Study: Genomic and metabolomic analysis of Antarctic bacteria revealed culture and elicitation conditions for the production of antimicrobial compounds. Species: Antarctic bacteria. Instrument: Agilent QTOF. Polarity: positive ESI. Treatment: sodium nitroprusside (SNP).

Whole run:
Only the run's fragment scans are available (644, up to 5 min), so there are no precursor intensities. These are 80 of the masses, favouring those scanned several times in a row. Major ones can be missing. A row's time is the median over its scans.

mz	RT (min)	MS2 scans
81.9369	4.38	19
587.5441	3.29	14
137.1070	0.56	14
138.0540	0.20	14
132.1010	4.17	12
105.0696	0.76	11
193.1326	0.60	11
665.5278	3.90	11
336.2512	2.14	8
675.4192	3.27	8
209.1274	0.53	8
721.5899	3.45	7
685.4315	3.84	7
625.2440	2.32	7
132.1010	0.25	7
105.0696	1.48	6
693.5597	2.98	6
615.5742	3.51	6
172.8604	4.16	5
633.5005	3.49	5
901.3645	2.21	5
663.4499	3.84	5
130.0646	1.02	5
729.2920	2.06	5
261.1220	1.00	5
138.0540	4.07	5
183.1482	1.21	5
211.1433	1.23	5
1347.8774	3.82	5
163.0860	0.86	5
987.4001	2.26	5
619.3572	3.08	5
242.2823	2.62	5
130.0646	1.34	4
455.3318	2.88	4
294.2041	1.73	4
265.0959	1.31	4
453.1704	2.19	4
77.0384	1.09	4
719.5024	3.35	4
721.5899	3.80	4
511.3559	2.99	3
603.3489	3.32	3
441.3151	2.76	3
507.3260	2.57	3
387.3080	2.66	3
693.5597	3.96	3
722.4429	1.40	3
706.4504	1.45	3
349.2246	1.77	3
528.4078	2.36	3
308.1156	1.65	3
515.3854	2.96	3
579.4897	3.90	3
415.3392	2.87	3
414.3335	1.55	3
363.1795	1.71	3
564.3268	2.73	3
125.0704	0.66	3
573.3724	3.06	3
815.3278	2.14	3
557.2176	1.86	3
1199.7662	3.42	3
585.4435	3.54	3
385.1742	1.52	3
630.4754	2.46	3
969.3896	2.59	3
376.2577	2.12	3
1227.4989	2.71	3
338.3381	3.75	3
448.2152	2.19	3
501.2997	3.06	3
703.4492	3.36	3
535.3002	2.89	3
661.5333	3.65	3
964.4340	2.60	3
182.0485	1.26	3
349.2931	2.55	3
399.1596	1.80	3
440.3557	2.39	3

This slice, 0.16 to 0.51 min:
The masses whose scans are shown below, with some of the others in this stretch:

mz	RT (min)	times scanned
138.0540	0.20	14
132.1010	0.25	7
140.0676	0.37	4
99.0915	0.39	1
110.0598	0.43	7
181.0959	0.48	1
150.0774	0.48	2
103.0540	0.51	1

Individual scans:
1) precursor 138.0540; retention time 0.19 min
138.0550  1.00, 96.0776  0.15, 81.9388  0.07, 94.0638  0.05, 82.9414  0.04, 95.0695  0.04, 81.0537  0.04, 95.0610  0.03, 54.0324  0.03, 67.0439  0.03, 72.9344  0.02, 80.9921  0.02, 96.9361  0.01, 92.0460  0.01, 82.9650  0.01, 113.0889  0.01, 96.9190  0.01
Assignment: Ion formula probably C7H8NO2+.

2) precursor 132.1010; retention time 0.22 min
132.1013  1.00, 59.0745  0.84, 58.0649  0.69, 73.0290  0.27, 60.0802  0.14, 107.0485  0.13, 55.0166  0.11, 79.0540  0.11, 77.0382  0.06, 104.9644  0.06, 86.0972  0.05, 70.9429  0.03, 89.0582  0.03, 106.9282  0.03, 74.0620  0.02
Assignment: Ion C6H14NO2+, likely [M+H]+ of C6H13NO2; structure open. Estimated probability 0.89.
Ranked candidates for C6H13NO2 [M+H]+:
  Beta-alanine betaine, C[N+](C)(C)CCC(=O)[O-]: 0.55
  other: 0.45
Assigned peaks:
  m/z 55.0166 C3H3O+
  m/z 58.0649 C3H8N+ (loss of C3H6O2)
  m/z 73.0290 C3H5O2+ (loss of C3H9N)
  m/z 79.0540 C6H7+ (loss of 2 H2O + NH3)
  m/z 86.0972 C5H12N+ (loss of CH2O2)
  m/z 132.1013 precursor

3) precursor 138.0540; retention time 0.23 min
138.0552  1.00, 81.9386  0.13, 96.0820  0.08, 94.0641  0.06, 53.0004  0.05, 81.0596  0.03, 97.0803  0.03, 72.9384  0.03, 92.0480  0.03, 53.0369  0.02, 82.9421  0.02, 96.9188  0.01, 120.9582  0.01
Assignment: The ion is C7H8NO2+. A better scan would help confirm this.

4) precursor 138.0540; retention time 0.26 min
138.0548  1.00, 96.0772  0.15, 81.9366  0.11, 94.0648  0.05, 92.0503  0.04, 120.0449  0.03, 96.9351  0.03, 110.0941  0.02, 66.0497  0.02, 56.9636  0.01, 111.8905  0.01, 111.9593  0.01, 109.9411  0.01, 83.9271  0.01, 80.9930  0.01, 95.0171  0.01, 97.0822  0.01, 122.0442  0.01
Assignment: The ion is C7H8NO2+. A better scan would help confirm this.

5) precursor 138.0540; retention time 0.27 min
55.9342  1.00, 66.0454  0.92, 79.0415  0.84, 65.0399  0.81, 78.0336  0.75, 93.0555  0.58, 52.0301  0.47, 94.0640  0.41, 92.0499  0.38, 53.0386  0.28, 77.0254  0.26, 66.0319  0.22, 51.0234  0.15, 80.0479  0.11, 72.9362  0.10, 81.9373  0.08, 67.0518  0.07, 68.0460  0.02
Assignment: The ion is C7H8NO2+. Estimated probability 1.00. Likely class: Pyridines and derivatives.
Assigned peaks:
  m/z 51.0234 C4H3+ (loss of C3H5NO2)
  m/z 53.0386 C4H5+ (loss of C3H3NO2)
  m/z 65.0399 C5H5+ (loss of C2H3NO2)
  m/z 78.0336 C5H4N+ (loss of C2H4O2)
  m/z 80.0479 C5H6N+ (loss of C2H2O2)
  m/z 92.0499 C6H6N+ (loss of CH2O2)
  m/z 94.0640 C6H8N+ (loss of CO2)

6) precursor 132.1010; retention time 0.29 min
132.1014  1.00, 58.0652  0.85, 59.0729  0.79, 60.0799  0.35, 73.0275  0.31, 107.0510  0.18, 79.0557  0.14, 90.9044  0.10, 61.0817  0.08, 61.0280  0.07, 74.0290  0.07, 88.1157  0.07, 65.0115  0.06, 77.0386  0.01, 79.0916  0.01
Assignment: Ion C6H14NO2+, likely [M+H]+ of C6H13NO2; structure open. Estimated probability 0.89.
Ranked candidates for C6H13NO2 [M+H]+:
  Beta-alanine betaine, C[N+](C)(C)CCC(=O)[O-]: 0.55
  other: 0.45
Assigned peaks:
  m/z 58.0652 C3H8N+ (loss of C3H6O2)
  m/z 60.0799 C3H10N+ (loss of C3H4O2)
  m/z 61.0280 C2H5O2+ (loss of C4H9N)
  m/z 73.0275 C3H5O2+ (loss of C3H9N)
  m/z 132.1014 precursor

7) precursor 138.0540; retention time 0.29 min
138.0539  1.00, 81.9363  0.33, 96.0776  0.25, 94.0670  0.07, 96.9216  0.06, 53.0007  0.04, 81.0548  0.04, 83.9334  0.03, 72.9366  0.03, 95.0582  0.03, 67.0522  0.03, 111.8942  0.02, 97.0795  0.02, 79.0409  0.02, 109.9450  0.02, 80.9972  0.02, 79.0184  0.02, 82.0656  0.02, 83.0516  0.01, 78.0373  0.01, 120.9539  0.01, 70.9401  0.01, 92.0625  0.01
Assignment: Ion formula probably C7H8NO2+.

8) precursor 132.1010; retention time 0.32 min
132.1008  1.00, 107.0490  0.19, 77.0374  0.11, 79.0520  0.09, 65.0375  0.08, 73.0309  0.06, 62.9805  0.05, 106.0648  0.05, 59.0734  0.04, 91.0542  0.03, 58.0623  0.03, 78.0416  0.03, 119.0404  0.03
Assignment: The ion is C6H14NO2+. A better scan would help confirm this.

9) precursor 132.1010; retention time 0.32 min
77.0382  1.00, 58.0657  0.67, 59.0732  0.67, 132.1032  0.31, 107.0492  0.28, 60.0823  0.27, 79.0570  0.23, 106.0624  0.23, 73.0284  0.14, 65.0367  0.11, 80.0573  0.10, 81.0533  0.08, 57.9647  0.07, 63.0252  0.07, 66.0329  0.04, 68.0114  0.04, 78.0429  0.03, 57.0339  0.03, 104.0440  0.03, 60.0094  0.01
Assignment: The ion is C6H14NO2+. A better scan would help confirm this.

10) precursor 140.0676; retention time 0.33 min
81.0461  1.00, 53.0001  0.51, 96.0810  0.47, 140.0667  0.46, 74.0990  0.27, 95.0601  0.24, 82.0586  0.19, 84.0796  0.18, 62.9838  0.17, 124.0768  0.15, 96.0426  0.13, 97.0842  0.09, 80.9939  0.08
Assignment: Ion formula probably C5H11NNaO2+. A better scan would help confirm this.

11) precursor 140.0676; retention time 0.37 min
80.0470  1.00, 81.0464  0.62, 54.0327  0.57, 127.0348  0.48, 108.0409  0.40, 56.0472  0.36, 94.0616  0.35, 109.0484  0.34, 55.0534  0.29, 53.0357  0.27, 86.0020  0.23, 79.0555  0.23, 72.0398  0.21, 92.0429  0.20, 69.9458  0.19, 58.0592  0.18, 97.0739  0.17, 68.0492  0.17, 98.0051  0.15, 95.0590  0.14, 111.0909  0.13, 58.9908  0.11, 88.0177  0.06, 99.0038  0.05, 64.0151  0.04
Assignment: The ion is C5H11NNaO2+. Another ion of the same compound would help confirm this. Some main peaks are unassigned, so the spectrum may be mixed.

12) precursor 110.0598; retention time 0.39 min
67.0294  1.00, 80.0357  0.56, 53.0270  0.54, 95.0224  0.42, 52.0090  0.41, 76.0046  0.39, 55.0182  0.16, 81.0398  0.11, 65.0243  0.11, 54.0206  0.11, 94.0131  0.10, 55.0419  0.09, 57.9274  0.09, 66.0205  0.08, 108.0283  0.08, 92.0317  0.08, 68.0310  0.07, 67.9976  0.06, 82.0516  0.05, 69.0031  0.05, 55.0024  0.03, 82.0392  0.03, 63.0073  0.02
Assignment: Ion formula probably C6H8NO+. Some main peaks are unassigned, so the spectrum may be mixed.

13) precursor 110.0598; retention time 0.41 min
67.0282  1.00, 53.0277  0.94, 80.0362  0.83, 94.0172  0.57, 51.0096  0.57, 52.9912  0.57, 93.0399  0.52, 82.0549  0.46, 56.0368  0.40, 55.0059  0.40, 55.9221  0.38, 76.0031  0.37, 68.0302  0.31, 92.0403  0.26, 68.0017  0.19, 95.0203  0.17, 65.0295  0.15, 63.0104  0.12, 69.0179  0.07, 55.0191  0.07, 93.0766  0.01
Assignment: Ion formula probably C6H8NO+. Some main peaks are unassigned, so the spectrum may be mixed.

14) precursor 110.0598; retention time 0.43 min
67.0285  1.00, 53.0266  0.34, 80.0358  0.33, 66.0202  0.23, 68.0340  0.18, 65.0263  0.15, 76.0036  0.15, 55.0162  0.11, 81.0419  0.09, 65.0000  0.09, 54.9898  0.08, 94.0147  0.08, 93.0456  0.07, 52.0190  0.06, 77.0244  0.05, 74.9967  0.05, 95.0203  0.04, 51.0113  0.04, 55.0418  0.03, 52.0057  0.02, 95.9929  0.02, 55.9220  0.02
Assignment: Ion formula probably C6H8NO+. Some main peaks are unassigned, so the spectrum may be mixed.

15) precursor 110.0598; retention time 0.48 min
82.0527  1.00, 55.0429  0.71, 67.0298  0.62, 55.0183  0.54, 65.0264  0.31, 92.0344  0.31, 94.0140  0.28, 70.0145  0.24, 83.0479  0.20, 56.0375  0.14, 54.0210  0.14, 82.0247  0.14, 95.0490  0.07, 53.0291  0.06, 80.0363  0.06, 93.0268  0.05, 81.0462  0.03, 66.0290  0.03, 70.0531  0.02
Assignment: Ion C6H8NO+, likely [M+H]+ of C6H7NO; structure open.

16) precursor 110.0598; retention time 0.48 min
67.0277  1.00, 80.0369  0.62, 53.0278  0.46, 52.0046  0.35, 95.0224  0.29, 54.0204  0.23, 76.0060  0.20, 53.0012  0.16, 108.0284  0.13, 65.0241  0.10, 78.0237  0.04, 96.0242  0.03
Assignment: Ion formula probably C6H8NO+. Some main peaks are unassigned, so the spectrum may be mixed.

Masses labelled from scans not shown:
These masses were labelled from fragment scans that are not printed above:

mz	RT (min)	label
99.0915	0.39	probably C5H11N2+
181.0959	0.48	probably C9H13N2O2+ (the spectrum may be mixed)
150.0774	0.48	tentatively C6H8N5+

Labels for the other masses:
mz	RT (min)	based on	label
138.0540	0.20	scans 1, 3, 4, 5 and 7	tentatively C7H8NO2+
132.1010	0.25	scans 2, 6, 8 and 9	probably C6H13NO2 [M+H]+
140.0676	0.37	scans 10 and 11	tentatively C5H11NNaO2+
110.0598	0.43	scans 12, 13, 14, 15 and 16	probably C6H7NO [M+H]+
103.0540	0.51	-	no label